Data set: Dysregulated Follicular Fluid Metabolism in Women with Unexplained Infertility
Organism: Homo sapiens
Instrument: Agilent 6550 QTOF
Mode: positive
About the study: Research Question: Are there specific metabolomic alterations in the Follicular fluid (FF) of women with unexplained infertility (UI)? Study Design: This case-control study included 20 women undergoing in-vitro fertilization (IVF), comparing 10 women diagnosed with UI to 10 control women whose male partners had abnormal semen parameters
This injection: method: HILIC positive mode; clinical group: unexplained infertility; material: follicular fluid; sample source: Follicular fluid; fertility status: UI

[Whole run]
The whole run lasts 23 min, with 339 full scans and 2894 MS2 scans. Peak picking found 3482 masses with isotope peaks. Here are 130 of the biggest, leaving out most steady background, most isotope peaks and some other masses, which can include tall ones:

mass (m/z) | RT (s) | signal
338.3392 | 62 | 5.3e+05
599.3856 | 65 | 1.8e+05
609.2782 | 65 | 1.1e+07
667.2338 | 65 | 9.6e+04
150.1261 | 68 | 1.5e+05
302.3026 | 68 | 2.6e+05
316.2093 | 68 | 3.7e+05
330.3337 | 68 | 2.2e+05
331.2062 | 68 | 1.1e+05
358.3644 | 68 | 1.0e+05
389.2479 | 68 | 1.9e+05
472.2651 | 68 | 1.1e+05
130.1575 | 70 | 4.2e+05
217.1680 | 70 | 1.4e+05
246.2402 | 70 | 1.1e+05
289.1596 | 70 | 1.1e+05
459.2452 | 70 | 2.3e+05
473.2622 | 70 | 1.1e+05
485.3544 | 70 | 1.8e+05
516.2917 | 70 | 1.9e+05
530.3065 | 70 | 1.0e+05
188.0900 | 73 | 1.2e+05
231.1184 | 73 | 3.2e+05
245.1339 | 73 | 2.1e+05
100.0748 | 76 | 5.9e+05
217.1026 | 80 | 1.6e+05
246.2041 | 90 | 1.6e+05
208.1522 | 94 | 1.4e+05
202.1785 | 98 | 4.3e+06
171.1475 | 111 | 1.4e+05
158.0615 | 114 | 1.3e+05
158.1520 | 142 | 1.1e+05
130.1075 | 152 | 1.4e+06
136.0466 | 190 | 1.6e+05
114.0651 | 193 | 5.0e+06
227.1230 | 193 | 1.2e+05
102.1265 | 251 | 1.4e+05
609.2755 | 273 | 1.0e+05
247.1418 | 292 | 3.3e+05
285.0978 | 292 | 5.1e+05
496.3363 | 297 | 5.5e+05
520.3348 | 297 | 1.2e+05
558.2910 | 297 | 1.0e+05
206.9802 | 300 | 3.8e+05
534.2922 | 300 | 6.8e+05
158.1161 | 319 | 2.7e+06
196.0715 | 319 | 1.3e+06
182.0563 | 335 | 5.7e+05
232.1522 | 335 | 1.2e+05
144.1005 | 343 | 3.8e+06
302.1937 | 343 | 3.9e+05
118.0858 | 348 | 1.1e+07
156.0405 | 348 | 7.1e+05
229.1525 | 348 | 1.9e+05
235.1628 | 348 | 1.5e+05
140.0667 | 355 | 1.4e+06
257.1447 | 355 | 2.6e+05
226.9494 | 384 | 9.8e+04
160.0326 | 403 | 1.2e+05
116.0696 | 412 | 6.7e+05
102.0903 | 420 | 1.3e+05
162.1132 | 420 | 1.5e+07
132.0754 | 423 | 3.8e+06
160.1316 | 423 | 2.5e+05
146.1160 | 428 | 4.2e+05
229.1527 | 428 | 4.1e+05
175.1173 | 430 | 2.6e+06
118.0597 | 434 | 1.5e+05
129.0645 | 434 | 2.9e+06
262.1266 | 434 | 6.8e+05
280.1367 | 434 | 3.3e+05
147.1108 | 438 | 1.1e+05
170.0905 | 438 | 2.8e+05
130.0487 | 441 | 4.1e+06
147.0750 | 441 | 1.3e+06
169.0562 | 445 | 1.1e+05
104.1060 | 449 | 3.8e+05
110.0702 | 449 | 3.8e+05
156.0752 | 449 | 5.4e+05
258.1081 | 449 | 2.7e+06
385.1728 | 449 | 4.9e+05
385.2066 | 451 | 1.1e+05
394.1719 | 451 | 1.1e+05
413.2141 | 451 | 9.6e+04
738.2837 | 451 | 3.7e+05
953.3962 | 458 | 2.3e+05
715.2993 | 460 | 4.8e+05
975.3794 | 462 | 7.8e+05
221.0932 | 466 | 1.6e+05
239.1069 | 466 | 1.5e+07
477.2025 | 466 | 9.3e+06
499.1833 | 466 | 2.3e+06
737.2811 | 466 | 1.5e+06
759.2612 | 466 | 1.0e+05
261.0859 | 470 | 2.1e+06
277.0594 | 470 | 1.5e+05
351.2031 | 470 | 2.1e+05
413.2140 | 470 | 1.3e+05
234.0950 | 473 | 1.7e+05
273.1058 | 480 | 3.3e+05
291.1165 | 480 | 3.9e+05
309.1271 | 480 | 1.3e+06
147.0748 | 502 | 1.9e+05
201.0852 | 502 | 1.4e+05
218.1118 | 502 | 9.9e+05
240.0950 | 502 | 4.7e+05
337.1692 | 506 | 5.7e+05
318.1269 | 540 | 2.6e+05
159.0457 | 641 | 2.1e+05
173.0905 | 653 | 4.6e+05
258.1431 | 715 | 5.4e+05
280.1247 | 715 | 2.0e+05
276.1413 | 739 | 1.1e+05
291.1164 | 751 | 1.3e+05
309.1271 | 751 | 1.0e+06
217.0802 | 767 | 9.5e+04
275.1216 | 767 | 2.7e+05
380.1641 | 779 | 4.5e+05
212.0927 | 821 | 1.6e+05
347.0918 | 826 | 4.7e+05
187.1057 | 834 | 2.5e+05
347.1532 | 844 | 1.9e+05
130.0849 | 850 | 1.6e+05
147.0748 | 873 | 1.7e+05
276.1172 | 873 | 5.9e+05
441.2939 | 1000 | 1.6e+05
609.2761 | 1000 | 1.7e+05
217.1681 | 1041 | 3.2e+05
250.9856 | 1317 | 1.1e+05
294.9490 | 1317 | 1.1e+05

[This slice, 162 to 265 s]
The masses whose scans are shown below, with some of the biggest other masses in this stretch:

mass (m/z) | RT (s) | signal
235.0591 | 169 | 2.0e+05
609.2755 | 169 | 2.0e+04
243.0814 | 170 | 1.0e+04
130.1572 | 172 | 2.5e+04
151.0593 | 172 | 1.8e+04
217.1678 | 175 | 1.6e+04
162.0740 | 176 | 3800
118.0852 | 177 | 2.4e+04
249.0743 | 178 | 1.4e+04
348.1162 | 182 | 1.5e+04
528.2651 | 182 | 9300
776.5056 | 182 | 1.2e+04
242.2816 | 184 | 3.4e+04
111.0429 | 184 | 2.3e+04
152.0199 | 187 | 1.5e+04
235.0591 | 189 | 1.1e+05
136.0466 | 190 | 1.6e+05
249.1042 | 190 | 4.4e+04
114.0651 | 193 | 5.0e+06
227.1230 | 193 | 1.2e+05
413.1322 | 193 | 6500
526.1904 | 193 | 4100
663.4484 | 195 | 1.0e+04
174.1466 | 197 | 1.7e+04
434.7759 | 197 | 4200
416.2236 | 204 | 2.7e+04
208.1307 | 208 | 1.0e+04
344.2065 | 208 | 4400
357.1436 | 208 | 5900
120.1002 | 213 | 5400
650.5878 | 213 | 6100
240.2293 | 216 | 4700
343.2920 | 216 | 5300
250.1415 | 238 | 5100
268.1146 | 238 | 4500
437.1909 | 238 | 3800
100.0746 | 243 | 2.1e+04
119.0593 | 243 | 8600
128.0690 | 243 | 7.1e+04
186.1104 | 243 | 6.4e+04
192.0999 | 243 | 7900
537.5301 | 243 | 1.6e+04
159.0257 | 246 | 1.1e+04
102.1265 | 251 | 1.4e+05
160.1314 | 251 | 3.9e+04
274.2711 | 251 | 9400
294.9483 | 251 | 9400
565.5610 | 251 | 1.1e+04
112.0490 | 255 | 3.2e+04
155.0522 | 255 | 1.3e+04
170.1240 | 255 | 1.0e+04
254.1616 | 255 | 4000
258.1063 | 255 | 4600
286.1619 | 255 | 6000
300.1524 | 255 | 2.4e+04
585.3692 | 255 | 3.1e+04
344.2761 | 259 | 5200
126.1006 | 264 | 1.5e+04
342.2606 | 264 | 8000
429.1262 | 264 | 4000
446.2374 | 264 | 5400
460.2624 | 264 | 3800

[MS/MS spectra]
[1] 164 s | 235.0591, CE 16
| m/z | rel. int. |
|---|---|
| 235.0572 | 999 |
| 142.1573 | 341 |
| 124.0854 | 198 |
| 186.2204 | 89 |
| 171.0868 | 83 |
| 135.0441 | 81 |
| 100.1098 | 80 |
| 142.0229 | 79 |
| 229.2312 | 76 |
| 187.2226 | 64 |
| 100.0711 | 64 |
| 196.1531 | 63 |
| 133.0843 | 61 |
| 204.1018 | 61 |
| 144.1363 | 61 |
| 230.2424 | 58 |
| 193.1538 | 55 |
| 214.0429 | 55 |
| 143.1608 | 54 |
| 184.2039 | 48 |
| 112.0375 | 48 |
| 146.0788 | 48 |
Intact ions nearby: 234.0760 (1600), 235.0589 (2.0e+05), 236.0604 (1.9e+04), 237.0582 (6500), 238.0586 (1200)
Fragments with one fitting formula: 124.0854 C6H10N3+, 112.0375 C5H6NO2+. Formula: undetermined. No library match.

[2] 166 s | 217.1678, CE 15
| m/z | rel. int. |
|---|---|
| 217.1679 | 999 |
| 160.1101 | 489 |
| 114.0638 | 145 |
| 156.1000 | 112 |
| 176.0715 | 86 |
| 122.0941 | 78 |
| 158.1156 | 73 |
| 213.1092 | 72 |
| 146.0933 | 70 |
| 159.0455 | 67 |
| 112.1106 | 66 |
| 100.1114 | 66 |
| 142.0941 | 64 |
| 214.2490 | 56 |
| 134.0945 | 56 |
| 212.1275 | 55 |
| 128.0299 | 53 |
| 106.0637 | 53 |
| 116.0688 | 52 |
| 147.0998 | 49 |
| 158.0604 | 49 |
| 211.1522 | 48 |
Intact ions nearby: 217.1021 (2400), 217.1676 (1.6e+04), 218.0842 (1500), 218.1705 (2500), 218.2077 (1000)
Best ion formula, uncertain: C14H21N2+. This spectrum alone may not be enough to confirm it.

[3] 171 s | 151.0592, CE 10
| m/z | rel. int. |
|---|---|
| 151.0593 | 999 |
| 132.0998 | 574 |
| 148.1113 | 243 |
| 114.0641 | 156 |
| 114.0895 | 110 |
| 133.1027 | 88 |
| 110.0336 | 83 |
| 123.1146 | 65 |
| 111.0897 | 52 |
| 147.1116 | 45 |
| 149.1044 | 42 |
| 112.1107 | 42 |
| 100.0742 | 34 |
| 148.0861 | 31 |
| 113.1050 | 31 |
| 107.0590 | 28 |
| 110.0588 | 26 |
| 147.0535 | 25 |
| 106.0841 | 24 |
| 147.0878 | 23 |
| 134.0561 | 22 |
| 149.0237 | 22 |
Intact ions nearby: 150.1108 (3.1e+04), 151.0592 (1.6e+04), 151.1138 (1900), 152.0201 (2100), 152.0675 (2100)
Fragments with one fitting formula: 110.0336 C4H4N3O+. Formula: undetermined. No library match.

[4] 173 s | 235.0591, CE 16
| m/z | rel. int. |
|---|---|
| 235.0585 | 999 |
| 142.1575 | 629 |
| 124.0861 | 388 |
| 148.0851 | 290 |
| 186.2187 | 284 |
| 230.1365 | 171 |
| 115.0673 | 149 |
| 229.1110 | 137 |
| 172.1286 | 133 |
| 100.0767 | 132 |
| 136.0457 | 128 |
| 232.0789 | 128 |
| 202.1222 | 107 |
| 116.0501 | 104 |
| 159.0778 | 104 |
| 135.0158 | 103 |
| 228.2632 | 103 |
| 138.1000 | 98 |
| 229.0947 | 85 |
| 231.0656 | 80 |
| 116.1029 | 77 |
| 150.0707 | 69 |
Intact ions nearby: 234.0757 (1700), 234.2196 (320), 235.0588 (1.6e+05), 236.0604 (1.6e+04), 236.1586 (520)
Formula: undetermined. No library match.

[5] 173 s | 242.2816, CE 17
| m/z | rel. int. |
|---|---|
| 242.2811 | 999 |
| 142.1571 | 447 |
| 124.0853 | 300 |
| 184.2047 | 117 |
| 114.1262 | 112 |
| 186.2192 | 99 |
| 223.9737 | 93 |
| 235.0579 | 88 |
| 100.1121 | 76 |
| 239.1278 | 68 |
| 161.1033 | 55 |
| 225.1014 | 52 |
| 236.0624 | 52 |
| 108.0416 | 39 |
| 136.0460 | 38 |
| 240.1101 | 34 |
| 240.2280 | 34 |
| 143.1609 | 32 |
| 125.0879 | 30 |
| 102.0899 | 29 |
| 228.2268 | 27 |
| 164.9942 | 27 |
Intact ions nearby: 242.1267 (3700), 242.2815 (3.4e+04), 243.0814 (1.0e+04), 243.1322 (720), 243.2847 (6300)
Tentatively Tetrabutylammonium, CCCC[N+](CCCC)(CCCC)CCCC (C16H36N, [M]+). Confidence 0.57. Likely class: Organonitrogen compounds.
Peaks: 100.1121 C6H14N+ | 114.1262 C7H16N+ | 142.1571 C9H20N+ | 184.2047 C12H26N+ | 186.2192 C12H28N+ | 242.2811 C16H36N+ precursor
Chance of each structure for C16H36N [M]+: 0.57 Tetrabutylammonium, CCCC[N+](CCCC)(CCCC)CCCC | 0.43 not listed

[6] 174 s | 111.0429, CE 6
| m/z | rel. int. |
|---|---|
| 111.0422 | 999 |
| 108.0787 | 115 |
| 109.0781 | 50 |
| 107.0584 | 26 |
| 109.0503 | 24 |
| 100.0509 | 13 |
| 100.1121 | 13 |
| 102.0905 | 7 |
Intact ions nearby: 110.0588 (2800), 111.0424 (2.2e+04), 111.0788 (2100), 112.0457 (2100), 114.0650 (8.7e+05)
Best ion formula, uncertain: C6H7O2+. Possibly formed in the source.

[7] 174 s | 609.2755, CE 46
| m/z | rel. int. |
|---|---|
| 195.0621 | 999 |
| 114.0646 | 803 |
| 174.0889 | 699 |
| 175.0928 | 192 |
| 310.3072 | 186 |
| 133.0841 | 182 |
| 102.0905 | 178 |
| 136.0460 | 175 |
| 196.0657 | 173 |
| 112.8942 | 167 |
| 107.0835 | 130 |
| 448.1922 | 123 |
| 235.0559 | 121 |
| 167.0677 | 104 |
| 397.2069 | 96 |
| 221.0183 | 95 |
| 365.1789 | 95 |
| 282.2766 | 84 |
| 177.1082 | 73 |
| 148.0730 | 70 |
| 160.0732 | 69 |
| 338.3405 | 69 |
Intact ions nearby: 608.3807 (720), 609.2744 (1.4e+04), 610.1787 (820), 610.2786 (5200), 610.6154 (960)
The ion is C33H41N2O9+. A better scan would help confirm this.

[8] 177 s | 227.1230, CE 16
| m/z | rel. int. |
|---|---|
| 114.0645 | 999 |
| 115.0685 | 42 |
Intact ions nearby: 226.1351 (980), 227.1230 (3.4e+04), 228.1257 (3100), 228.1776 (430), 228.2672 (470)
The ion is C8H15N6O2+. Confidence 0.97.
Peaks: 114.0645 C4H8N3O+

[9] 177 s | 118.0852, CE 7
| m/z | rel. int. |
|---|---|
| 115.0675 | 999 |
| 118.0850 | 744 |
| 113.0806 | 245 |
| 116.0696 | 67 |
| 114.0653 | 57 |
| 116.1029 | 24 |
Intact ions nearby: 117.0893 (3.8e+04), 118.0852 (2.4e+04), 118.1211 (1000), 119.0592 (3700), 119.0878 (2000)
Best ion formula, uncertain: C5H12NO2+. Some main peaks are unassigned, so the spectrum may be mixed.

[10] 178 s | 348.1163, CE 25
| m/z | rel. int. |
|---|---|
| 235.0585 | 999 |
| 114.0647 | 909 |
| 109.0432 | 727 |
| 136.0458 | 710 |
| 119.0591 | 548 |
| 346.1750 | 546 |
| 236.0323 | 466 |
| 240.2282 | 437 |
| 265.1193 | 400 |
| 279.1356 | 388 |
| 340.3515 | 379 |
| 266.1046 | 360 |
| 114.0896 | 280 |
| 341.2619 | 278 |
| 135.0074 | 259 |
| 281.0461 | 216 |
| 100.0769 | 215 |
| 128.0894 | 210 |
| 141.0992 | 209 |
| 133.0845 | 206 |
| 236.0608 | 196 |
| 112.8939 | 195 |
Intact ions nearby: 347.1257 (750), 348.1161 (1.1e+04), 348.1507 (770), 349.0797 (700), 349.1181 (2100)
Fragments with one fitting formula: 119.0591 C7H7N2+, 114.0647 C4H8N3O+. Formula: undetermined. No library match.

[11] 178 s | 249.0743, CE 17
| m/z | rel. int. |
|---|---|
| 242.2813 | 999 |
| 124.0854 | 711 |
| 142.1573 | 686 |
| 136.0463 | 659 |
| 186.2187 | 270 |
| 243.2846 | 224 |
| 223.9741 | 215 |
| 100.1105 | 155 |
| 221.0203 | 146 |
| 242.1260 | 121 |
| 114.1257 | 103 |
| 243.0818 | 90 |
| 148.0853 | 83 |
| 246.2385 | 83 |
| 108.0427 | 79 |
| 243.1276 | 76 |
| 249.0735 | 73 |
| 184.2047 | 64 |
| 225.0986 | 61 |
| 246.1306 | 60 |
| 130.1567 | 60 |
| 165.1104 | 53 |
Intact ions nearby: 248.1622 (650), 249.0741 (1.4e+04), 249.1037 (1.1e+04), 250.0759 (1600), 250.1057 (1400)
Fragments with one fitting formula: 124.0854 C6H10N3+, 100.1105 C6H14N+. Formula: undetermined. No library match.

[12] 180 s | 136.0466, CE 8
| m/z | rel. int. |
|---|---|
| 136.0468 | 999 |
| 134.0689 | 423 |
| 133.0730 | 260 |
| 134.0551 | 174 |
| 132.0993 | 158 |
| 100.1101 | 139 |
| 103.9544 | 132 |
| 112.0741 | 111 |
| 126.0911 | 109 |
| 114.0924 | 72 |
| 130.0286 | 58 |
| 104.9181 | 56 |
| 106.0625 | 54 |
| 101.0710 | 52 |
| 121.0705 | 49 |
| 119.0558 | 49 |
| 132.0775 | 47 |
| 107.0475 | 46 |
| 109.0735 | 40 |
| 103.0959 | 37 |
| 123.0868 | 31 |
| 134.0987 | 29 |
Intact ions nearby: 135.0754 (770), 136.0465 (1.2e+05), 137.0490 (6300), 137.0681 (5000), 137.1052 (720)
Formula: undetermined. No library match.

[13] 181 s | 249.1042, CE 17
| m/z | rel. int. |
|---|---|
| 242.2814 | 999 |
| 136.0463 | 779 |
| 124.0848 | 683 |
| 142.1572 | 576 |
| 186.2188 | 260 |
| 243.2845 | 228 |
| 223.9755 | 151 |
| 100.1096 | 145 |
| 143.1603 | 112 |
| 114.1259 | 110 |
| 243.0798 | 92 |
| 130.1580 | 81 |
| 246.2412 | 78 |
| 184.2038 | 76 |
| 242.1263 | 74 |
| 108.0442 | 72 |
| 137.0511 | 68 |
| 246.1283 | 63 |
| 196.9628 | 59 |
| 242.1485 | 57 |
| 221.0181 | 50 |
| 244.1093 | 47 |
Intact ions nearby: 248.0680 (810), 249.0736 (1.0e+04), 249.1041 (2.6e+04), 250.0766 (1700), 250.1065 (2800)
The ion is C8H14N6NaO2+. This ion alone may not settle the call. Some main peaks are unassigned, so the spectrum may be mixed.

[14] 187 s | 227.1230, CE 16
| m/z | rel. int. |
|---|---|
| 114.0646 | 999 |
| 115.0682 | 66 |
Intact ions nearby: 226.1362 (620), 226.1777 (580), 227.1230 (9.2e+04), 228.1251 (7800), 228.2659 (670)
The ion is C8H15N6O2+. Confidence 0.97.
Peaks: 114.0646 C4H8N3O+

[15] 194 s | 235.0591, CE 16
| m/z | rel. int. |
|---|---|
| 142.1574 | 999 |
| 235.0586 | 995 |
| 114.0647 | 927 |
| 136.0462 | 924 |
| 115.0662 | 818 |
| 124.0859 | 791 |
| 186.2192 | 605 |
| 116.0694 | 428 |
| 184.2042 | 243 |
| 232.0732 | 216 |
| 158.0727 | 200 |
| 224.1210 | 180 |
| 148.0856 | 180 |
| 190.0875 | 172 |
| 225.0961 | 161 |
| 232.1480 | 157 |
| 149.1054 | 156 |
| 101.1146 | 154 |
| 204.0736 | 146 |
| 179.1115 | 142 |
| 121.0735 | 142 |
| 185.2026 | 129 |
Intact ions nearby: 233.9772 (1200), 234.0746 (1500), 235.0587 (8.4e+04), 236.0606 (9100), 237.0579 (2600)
Fragments with one fitting formula: 116.0694 C5H10NO2+, 114.0647 C4H8N3O+. Formula: undetermined. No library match.

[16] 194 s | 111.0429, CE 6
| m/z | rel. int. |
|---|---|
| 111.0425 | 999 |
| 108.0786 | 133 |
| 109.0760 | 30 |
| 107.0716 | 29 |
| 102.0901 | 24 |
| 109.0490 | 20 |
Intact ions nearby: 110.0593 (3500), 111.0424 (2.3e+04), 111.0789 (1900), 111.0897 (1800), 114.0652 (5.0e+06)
Best ion formula, uncertain: C6H7O2+.

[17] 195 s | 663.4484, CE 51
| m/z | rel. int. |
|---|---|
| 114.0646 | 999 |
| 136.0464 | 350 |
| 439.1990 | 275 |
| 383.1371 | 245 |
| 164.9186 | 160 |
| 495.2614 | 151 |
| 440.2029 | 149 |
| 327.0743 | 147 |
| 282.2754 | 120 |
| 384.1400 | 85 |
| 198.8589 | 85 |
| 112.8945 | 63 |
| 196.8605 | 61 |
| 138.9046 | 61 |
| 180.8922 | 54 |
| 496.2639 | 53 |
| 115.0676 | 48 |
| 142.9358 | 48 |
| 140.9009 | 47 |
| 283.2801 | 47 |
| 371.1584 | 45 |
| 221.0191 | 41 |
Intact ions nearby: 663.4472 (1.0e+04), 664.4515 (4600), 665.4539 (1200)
The ion is C42H64O4P+. Some main peaks are unassigned, so the spectrum may be mixed.

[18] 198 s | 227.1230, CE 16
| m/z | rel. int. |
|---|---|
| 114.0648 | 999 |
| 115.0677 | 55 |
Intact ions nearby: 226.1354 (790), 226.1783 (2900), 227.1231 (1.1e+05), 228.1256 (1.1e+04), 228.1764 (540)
The ion is C8H15N6O2+. Confidence 0.97.
Peaks: 114.0648 C4H8N3O+

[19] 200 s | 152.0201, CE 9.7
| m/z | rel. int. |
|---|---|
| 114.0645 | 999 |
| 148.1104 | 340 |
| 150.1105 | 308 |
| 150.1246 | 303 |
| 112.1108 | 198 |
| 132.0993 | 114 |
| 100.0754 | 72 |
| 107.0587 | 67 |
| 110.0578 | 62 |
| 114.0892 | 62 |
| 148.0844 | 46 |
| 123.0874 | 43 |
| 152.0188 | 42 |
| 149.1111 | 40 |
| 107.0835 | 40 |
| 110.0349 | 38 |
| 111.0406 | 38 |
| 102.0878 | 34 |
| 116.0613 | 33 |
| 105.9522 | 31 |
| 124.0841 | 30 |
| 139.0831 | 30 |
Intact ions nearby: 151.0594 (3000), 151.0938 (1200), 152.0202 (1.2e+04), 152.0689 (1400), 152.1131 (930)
Formula: undetermined. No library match.

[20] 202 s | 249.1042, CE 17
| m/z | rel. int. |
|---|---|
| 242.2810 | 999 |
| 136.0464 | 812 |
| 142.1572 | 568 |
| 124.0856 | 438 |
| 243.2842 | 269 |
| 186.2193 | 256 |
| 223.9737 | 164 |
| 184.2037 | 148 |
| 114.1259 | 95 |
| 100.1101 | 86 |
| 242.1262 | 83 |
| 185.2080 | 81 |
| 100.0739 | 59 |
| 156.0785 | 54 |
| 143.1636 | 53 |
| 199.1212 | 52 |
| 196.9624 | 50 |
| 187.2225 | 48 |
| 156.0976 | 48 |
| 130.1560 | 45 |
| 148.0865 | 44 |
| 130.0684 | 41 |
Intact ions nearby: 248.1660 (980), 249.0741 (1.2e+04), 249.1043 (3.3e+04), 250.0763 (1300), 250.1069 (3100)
Best ion formula, uncertain: C8H14N6NaO2+. This ion alone may not settle the call. Some main peaks are unassigned, so the spectrum may be mixed.

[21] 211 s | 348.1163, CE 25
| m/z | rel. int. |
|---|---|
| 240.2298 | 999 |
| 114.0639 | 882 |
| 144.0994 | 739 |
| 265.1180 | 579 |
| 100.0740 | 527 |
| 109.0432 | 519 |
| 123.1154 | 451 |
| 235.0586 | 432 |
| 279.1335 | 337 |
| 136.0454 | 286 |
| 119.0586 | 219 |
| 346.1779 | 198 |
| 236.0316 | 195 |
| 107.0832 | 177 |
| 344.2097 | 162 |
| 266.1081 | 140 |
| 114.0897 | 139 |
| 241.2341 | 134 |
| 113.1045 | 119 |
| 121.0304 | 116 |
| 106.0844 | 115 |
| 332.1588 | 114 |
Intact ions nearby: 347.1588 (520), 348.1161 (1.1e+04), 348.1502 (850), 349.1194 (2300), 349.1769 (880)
Best ion formula, uncertain: C16H18N3O6+. This ion alone may not settle the call. Some main peaks are unassigned, so the spectrum may be mixed.

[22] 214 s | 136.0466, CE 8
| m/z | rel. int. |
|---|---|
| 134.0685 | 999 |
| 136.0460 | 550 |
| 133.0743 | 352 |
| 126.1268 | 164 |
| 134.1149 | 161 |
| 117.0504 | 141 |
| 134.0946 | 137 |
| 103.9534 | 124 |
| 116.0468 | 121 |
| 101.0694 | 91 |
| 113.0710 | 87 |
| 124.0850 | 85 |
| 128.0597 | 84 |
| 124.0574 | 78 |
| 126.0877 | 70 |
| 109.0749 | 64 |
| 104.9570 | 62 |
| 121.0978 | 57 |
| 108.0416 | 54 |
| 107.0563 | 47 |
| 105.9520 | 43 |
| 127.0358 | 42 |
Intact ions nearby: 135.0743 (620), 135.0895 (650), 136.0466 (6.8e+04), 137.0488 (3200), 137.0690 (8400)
Formula: undetermined. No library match.

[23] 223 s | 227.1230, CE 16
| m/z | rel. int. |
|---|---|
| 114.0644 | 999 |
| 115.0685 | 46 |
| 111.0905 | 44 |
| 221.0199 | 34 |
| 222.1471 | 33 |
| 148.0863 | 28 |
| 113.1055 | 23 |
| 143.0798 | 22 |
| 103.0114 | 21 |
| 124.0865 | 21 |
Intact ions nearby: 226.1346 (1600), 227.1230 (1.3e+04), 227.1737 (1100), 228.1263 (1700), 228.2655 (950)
Best ion formula, uncertain: C8H15N6O2+. Confidence 0.62.
Peaks: 111.0905 C6H11N2+ | 114.0644 C4H8N3O+

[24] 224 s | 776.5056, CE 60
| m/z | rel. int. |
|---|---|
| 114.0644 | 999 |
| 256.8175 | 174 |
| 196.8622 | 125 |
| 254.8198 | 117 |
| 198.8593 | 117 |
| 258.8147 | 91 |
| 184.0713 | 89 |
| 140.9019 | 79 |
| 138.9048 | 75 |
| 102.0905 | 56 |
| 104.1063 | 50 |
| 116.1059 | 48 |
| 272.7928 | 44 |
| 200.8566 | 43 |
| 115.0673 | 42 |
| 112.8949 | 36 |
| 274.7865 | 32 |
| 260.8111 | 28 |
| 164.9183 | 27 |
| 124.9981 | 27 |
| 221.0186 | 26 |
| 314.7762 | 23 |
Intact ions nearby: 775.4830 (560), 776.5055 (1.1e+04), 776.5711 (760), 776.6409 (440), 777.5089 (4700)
Fragments with one fitting formula: 114.0644 C4H8N3O+, 104.1063 C5H14NO+. Formula: undetermined. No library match.

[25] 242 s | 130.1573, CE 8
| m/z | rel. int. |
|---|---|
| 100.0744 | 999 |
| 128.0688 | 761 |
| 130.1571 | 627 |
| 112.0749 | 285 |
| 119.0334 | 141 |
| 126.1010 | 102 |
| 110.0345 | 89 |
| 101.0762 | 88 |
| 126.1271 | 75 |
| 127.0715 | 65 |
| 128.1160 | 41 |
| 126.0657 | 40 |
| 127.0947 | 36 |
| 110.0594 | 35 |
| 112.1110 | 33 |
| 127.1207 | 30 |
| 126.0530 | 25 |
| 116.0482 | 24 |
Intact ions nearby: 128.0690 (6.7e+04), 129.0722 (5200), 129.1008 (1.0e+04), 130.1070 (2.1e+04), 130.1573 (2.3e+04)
Formula: undetermined. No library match.

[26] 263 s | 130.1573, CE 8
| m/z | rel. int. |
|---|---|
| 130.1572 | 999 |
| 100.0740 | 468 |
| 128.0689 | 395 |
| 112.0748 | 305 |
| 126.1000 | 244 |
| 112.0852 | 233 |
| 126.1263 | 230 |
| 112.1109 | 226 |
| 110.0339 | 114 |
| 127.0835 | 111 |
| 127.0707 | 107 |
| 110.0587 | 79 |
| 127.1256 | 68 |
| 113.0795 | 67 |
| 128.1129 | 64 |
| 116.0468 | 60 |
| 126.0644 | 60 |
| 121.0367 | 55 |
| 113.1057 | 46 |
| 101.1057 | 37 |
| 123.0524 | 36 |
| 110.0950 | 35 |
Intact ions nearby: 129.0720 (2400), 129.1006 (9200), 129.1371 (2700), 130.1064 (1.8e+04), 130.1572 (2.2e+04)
Formula: undetermined. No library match.

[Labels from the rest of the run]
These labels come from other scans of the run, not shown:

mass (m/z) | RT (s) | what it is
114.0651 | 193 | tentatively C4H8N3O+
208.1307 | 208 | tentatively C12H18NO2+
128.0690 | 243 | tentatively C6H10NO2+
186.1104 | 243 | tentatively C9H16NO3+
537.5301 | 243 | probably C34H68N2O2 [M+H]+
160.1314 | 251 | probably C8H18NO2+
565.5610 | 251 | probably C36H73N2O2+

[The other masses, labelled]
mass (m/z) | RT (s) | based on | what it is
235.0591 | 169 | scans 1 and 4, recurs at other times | not assigned (perhaps background, or a peak's tail)
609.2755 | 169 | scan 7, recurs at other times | probably C33H41N2O9+ (perhaps background, or a peak's tail)
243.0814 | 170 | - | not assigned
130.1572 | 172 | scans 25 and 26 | not assigned
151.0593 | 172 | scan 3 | not assigned
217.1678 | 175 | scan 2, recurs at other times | tentatively C14H21N2+ (perhaps background, or a peak's tail)
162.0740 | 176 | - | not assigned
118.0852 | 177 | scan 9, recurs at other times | tentatively C5H12NO2+ (the spectrum may be mixed) (perhaps background, or a peak's tail)
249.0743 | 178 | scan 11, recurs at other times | not assigned (perhaps background, or a peak's tail)
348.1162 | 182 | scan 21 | tentatively C16H18N3O6+ (the spectrum may be mixed)
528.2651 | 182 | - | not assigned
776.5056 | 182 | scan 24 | not assigned
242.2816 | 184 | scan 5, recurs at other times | tentatively Tetrabutylammonium, C16H36N [M]+, usually a lab contaminant (perhaps background, or a peak's tail)
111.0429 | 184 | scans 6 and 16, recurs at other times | tentatively C6H7O2+ (perhaps background, or a peak's tail)
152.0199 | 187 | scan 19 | not assigned
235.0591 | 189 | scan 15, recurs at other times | not assigned (perhaps background, or a peak's tail)
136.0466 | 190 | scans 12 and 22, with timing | probably [M+Na]+ of the molecule that gives 114.0651 (tentatively C4H7N3O)
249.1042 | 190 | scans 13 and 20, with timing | probably [2M+Na]+ of the molecule that gives 114.0651 (tentatively C4H7N3O)
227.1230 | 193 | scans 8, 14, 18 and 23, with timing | probably [2M+H]+ of the molecule that gives 114.0651 (tentatively C4H7N3O)
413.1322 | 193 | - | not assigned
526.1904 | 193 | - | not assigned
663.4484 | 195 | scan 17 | probably C42H64O4P+ (the spectrum may be mixed)
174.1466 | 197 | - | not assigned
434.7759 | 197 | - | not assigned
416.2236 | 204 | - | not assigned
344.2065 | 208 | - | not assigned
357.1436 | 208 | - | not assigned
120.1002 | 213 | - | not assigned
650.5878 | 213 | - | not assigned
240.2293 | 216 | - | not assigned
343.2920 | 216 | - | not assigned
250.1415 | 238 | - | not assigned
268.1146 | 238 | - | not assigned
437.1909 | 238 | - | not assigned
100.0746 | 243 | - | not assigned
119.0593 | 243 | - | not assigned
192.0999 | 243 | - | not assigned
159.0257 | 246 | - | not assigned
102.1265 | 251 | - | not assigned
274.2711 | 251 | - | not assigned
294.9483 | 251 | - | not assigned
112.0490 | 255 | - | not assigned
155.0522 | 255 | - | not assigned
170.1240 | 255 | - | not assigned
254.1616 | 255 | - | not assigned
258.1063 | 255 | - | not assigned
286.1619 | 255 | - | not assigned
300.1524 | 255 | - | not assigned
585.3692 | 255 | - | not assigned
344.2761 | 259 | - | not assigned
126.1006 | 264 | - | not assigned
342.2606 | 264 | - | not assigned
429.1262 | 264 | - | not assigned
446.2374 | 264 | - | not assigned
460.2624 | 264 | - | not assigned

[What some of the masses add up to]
- At 193 s, 4 masses probably come from one molecule, C4H7N3O: 114.0651 [M+H]+, 136.0466 [M+Na]+, 227.1230 [2M+H]+ and 249.1042 [2M+Na]+.